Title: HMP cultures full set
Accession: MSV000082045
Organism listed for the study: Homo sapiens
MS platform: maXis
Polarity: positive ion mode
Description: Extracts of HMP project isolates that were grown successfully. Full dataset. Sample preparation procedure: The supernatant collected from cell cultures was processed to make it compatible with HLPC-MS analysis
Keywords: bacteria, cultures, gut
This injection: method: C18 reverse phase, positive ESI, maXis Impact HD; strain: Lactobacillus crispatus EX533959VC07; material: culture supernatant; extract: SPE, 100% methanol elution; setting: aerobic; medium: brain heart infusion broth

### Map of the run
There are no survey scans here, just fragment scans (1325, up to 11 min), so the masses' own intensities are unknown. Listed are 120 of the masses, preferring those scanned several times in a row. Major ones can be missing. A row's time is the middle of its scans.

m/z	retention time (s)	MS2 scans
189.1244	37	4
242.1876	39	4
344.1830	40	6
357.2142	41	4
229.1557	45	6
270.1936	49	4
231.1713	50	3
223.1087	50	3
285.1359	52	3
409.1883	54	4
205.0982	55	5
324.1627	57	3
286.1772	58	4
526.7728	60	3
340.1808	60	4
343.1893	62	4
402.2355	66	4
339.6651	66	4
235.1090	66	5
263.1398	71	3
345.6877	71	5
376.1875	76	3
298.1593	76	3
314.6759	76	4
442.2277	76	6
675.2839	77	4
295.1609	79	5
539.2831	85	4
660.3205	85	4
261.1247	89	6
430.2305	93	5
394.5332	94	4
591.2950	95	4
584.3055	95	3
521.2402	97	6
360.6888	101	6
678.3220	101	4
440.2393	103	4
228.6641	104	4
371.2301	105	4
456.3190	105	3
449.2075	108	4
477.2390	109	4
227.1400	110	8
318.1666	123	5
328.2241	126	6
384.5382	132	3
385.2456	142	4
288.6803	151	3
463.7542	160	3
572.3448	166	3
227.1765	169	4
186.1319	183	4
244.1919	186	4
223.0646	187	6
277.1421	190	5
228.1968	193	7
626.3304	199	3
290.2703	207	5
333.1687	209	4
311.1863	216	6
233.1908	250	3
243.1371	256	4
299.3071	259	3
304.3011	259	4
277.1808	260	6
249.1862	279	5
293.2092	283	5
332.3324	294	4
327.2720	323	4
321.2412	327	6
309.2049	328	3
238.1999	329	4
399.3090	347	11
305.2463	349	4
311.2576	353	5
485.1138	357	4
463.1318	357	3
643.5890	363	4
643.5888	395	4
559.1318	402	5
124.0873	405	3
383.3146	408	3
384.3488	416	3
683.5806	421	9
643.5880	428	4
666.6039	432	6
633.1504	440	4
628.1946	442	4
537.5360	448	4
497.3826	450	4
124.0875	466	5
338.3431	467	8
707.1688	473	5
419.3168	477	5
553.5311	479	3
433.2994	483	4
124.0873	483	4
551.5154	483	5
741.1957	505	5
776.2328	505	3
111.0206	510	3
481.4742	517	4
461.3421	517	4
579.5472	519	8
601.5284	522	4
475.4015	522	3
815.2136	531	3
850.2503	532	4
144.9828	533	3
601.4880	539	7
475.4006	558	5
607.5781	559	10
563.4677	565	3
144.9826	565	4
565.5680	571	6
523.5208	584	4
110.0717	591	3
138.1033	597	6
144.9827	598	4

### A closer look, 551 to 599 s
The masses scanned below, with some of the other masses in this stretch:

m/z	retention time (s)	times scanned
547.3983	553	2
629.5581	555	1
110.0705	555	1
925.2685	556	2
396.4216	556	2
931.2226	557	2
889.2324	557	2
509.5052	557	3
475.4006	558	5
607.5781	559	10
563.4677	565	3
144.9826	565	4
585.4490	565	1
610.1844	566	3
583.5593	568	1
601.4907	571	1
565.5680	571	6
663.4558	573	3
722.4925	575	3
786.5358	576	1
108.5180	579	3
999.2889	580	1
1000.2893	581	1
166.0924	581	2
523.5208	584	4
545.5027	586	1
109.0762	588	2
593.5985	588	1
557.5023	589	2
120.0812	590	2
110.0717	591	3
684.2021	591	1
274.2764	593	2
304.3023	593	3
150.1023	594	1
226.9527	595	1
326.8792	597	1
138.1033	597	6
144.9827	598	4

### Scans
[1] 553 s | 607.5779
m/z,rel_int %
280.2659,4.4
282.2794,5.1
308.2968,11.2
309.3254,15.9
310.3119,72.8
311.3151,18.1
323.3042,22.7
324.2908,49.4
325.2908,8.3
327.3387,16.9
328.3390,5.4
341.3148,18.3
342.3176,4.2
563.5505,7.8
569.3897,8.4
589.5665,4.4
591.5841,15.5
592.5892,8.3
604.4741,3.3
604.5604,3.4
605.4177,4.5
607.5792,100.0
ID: Ion C38H75N2O3+, likely [M+H]+ of C38H74N2O3; structure open. Estimated probability 0.86.
Fragment ions: 280.2659 = C18H34NO+ | 282.2794 = C18H36NO+ | 308.2968 = C20H38NO+ | 309.3254 = C20H41N2+ | 310.3119 = C20H40NO+ | 324.2908 = C20H38NO2+ | 325.2908 = C24H37+ | 327.3387 = C20H43N2O+ | 341.3148 = C20H41N2O2+ | 563.5505 = C36H71N2O2+ (loss of C2H4O) | 589.5665 = C38H73N2O2+ (loss of H2O) | 607.5792 = C38H75N2O3+ precursor

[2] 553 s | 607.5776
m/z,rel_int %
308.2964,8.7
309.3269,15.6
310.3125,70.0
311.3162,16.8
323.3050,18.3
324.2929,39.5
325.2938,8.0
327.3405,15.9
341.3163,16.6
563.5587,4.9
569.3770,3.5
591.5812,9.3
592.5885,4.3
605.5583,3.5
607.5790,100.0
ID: Ion C38H75N2O3+, likely [M+H]+ of C38H74N2O3; structure open. Estimated probability 0.88.
Fragment ions: 308.2964 = C20H38NO+ | 309.3269 = C20H41N2+ | 310.3125 = C20H40NO+ | 323.3050 = C20H39N2O+ | 324.2929 = C20H38NO2+ | 327.3405 = C20H43N2O+ | 341.3163 = C20H41N2O2+ | 607.5790 = C38H75N2O3+ precursor

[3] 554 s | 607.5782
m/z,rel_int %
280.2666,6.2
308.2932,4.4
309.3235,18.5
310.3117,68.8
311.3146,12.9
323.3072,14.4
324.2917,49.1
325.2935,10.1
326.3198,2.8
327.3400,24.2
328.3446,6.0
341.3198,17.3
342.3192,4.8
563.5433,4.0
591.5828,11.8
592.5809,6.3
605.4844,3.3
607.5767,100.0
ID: Ion C38H75N2O3+, likely [M+H]+ of C38H74N2O3; structure open. Estimated probability 0.87.
Fragment ions: 310.3117 = C20H40NO+ | 323.3072 = C20H39N2O+ | 324.2917 = C20H38NO2+ | 327.3400 = C20H43N2O+ | 341.3198 = C20H41N2O2+ | 563.5433 = C37H71O3+ (loss of CH4N2) | 607.5767 = C38H75N2O3+ precursor

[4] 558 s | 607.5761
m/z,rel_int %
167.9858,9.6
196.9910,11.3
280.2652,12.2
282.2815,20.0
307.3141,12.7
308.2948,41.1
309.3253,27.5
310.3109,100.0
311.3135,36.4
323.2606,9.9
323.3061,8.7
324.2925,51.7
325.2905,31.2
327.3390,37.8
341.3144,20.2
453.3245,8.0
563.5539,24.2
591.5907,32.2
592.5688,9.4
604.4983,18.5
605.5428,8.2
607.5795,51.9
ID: Ion C38H75N2O3+, likely [M+H]+ of C38H74N2O3; structure open. Estimated probability 0.82. Likely class: Fatty Acyls. This scan alone may not settle the call.
Fragment ions: 280.2652 = C18H34NO+ | 282.2815 = C18H36NO+ | 308.2948 = C20H38NO+ | 309.3253 = C20H41N2+ | 310.3109 = C20H40NO+ | 323.2606 = C20H35O3+ | 323.3061 = C20H39N2O+ | 324.2925 = C20H38NO2+ | 325.2905 = C24H37+ | 327.3390 = C20H43N2O+ | 563.5539 = C36H71N2O2+ (loss of C2H4O) | 607.5795 = C38H75N2O3+ precursor

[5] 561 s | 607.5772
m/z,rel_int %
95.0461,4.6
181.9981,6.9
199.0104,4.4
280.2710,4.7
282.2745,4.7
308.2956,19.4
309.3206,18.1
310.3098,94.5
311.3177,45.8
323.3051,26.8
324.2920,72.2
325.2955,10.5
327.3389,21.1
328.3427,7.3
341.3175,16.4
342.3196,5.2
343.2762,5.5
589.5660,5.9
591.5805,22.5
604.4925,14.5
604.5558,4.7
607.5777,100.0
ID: Ion C38H75N2O3+, likely [M+H]+ of C38H74N2O3; structure open. Estimated probability 0.86.
Fragment ions: 308.2956 = C20H38NO+ | 310.3098 = C20H40NO+ | 323.3051 = C20H39N2O+ | 324.2920 = C20H38NO2+ | 327.3389 = C20H43N2O+ | 341.3175 = C20H41N2O2+ | 589.5660 = C38H73N2O2+ (loss of H2O) | 607.5777 = C38H75N2O3+ precursor

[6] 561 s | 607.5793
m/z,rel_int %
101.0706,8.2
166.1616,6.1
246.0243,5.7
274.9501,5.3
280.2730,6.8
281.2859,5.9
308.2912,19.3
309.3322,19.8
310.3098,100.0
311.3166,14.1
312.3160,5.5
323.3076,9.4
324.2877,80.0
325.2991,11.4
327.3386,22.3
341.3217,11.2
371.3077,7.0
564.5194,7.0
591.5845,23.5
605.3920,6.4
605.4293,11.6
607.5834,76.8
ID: Reads as siloxane background ion. This scan alone may not settle the call. Estimated probability 0.92.

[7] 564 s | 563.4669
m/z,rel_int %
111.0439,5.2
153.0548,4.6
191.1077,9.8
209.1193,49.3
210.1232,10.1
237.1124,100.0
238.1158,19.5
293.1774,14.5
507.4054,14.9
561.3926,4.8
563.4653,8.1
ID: Tentative composition C35H63O5+. Estimated probability 0.52.
Fragment ions: 111.0439 = C6H7O2+ | 153.0548 = C8H9O3+ | 191.1077 = C12H15O2+ | 209.1193 = C12H17O3+ | 237.1124 = C13H17O4+ | 293.1774 = C17H25O4+ | 507.4054 = C31H55O5+ (loss of C4H8) | 563.4653 = C35H63O5+ precursor

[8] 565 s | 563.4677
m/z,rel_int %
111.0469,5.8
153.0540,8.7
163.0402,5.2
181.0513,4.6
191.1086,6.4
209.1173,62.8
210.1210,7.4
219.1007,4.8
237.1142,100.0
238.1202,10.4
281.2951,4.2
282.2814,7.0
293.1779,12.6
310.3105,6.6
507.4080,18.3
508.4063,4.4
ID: Tentative composition C35H63O5+. Estimated probability 0.52.
Fragment ions: 153.0540 = C8H9O3+ | 163.0402 = C9H7O3+ | 181.0513 = C9H9O4+ | 191.1086 = C12H15O2+ | 209.1173 = C12H17O3+ | 219.1007 = C13H15O3+ | 237.1142 = C13H17O4+ | 293.1779 = C17H25O4+ | 507.4080 = C31H55O5+ (loss of C4H8)

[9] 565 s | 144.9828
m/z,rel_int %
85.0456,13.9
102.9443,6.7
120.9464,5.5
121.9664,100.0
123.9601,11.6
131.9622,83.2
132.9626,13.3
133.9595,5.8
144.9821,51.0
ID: Reads as inorganic or metal-containing ion. Estimated probability 0.80.

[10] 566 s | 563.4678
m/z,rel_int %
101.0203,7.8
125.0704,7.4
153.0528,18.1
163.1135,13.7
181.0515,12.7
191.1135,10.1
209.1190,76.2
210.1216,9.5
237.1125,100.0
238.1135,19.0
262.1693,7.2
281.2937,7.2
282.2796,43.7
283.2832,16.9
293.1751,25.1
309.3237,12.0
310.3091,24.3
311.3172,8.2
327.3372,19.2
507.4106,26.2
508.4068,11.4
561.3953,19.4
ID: Low-mass fragments fit 163.1135 C11H15O+. Formula: undetermined. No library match.

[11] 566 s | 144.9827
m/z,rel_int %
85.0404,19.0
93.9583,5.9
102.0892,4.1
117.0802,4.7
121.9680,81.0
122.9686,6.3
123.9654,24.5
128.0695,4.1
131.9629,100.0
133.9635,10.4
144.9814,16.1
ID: Reads as inorganic or metal-containing ion. Estimated probability 0.80.

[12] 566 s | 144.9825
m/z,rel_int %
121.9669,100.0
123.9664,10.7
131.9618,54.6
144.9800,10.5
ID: Reads as inorganic or metal-containing ion. Estimated probability 0.80.

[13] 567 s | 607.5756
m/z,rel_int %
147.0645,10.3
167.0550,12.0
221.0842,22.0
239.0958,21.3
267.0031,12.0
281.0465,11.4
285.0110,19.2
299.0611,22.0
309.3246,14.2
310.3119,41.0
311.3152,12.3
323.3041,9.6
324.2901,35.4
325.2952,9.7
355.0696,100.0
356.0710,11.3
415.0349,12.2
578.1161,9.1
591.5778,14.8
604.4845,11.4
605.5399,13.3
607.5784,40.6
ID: Reads as siloxane background ion. Estimated probability 0.95.

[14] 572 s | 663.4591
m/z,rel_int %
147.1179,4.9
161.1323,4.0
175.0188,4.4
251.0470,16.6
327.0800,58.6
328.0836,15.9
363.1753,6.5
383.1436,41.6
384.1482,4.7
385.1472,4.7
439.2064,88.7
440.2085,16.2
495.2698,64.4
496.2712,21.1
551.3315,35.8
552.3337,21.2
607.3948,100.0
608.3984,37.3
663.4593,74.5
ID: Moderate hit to Tris(2,4-di-tert-butylphenyl)phosphate, C(C)(C)(C)c1ccc(OP(=O)(Oc2ccc(C(C)(C)C)cc2C(C)(C)C)Oc2ccc(C(C)(C)C)cc2C(C)(C)C)c(C(C)(C)C)c1; C42H63O4P as [M+H]+. The formula is firmer than the structure.
Fragment ions: 383.1436 = C22H24O4P+ | 439.2064 = C26H32O4P+ | 495.2698 = C30H40O4P+ | 551.3315 = C34H48O4P+ | 607.3948 = C38H56O4P+ (loss of C4H8) | 663.4593 = C42H64O4P+ precursor

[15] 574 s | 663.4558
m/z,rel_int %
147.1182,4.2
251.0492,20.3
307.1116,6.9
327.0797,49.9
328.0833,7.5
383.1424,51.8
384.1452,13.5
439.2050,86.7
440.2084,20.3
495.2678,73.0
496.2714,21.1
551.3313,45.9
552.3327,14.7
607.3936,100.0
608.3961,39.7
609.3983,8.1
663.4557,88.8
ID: [M+H]+, C42H63O4P, CC(C)(C)c1ccc(OP(=O)(Oc2ccc(C(C)(C)C)cc2C(C)(C)C)Oc2ccc(C(C)(C)C)cc2C(C)(C)C)c(C(C)(C)C)c1, Tris(2,4-di-tert-butylphenyl)phosphate [level 2].
Fragment ions: 383.1424 = C22H24O4P+ | 439.2050 = C26H32O4P+ | 495.2678 = C30H40O4P+ | 551.3313 = C34H48O4P+ | 607.3936 = C38H56O4P+ (loss of C4H8) | 663.4557 = C42H64O4P+ precursor

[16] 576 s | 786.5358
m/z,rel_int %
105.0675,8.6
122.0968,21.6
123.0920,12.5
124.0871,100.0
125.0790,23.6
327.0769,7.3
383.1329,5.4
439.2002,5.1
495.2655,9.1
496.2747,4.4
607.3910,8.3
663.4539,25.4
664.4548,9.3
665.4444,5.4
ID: Low-mass fragments fit 123.0920 C7H11N2+, 122.0968 C8H12N+. Formula: undetermined. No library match.

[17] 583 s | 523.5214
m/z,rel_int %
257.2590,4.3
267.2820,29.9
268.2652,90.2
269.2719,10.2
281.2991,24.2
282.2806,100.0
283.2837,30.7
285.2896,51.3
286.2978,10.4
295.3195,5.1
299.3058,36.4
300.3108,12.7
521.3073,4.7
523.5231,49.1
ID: Ion C33H67N2O2+, likely [M+H]+ of C33H66N2O2; structure open. Estimated probability 0.95.
Fragment ions: 257.2590 = C15H33N2O+ | 267.2820 = C17H35N2+ | 268.2652 = C17H34NO+ | 282.2806 = C18H36NO+ | 285.2896 = C17H37N2O+ | 299.3058 = C18H39N2O+ | 523.5231 = C33H67N2O2+ precursor
Chance of each structure for C33H66N2O2 [M+H]+: N-[(hexadecanoylamino)methyl]hexadecanamide, CCCCCCCCCCCCCCCC(=O)NCNC(=O)CCCCCCCCCCCCCCC: 11% | CCCCCCCCCCCCCCCC(=O)NCCNC(=O)CCCCCCCCCCCCCC (in silico): 7% | N-[3-(pentadecanoylamino)propyl]pentadecanamide, CCCCCCCCCCCCCCC(=O)NCCCNC(=O)CCCCCCCCCCCCCC: 4% | not listed: 78%

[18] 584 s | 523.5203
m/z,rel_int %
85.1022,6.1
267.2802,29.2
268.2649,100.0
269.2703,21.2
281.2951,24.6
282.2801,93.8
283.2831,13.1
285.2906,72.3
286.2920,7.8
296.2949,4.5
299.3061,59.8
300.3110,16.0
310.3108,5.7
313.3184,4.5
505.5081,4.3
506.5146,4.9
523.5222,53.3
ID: Ion C33H67N2O2+, likely [M+H]+ of C33H66N2O2; structure open. Estimated probability 0.95.
Fragment ions: 85.1022 = C6H13+ | 267.2802 = C17H35N2+ | 268.2649 = C17H34NO+ | 281.2951 = C18H37N2+ | 282.2801 = C18H36NO+ | 285.2906 = C17H37N2O+ | 296.2949 = C19H38NO+ | 299.3061 = C18H39N2O+ | 310.3108 = C20H40NO+ | 505.5081 = C33H65N2O+ (loss of H2O) | 523.5222 = C33H67N2O2+ precursor
Chance of each structure for C33H66N2O2 [M+H]+: N-[(hexadecanoylamino)methyl]hexadecanamide, CCCCCCCCCCCCCCCC(=O)NCNC(=O)CCCCCCCCCCCCCCC: 11% | CCCCCCCCCCCCCCCC(=O)NCCNC(=O)CCCCCCCCCCCCCC (in silico): 7% | N-[3-(pentadecanoylamino)propyl]pentadecanamide, CCCCCCCCCCCCCCC(=O)NCCCNC(=O)CCCCCCCCCCCCCC: 4% | not listed: 78%

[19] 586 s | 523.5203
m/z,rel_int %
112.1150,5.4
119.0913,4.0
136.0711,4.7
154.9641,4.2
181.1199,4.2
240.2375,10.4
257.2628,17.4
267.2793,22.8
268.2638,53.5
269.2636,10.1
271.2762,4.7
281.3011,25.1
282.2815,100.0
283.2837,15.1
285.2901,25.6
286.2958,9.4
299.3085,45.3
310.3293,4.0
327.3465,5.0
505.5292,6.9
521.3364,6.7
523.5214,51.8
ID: Candidate ion formulas, none certain: C33H67N2O2+, score 0.33. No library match.

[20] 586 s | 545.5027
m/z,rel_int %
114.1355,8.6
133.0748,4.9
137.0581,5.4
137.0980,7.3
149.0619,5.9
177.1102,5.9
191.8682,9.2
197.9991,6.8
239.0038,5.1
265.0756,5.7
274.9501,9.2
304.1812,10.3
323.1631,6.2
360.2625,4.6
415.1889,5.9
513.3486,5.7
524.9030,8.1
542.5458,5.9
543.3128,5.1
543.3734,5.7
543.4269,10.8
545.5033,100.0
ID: Elutes with scan 17, and together they fit one molecule, C33H66N2O2, as [M+H]+ there and [M+Na]+ here. So this ion is probably C33H66N2NaO2+.

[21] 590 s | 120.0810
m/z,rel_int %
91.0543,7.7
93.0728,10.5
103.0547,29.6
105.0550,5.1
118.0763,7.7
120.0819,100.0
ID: The ion is C8H10N+. May be an in-source fragment. Estimated probability 1.00.
Fragment ions: 91.0543 = C7H7+ (loss of CH3N) | 103.0547 = C8H7+ (loss of NH3)

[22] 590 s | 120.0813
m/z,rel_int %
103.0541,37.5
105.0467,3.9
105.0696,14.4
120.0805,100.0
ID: The ion is C8H10N+. May be an in-source fragment. Estimated probability 0.99.
Fragment ions: 103.0541 = C8H7+ (loss of NH3) | 120.0805 = C8H10N+ precursor

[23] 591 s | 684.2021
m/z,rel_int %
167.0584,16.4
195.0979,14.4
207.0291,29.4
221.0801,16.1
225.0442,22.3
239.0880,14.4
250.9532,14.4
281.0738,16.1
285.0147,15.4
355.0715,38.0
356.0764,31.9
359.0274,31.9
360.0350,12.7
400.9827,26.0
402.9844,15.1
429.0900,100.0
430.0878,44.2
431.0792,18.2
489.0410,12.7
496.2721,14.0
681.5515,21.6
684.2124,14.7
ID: Reads as siloxane background ion. This scan alone may not settle the call. Estimated probability 0.92.

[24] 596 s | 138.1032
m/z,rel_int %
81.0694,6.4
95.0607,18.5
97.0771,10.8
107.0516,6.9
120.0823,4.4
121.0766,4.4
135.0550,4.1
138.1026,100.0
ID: The ion is C7H12N3+. Estimated probability 1.00.
Fragment ions: 81.0694 = C6H9+ (loss of CH3N3) | 95.0607 = C5H7N2+ (loss of C2H5N) | 97.0771 = C5H9N2+ (loss of C2H3N) | 121.0766 = C7H9N2+ (loss of NH3) | 138.1026 = C7H12N3+ precursor

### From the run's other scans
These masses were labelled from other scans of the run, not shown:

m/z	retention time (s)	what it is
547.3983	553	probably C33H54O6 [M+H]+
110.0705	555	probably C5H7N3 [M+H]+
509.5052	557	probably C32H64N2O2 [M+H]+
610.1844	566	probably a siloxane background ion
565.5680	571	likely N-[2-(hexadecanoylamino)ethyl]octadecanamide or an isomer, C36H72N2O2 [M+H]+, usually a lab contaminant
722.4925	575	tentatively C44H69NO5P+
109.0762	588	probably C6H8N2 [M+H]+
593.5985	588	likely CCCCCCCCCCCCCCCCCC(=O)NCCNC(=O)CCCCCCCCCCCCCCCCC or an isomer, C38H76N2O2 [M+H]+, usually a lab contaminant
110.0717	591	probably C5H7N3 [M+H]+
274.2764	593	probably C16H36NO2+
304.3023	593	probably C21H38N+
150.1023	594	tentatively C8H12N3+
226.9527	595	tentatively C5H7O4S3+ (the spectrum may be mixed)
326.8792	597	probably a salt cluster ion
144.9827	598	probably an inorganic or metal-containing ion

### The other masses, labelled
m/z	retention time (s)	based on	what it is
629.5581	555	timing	probably [M+Na]+ of the molecule that gives 607.5781 (C38H74N2O3)
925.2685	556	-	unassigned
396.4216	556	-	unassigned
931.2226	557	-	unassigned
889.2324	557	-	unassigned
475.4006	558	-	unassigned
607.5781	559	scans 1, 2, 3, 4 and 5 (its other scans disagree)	probably C38H74N2O3 [M+H]+
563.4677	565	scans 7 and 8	tentatively C35H63O5+
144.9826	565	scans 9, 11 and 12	probably an inorganic or metal-containing ion
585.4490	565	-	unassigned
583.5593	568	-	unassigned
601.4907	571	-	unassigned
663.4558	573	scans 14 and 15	putatively Tris(2,4-di-tert-butylphenyl)phosphate, C42H63O4P [M+H]+, usually a lab contaminant
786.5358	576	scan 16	unassigned
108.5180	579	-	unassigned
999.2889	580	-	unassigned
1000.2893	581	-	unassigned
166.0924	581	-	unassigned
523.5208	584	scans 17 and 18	probably C33H66N2O2 [M+H]+
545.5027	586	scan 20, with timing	probably [M+Na]+ of the molecule that gives 523.5208 (C33H66N2O2)
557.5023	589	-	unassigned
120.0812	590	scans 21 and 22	C8H10N+
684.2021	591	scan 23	probably a siloxane background ion
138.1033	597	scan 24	C7H12N3+

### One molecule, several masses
- At 559 s, 2 masses probably come from one molecule, C38H74N2O3: 607.5781 [M+H]+ and 629.5581 [M+Na]+.
- At 584 s, 2 masses probably come from one molecule, C33H66N2O2: 523.5208 [M+H]+ and 545.5027 [M+Na]+.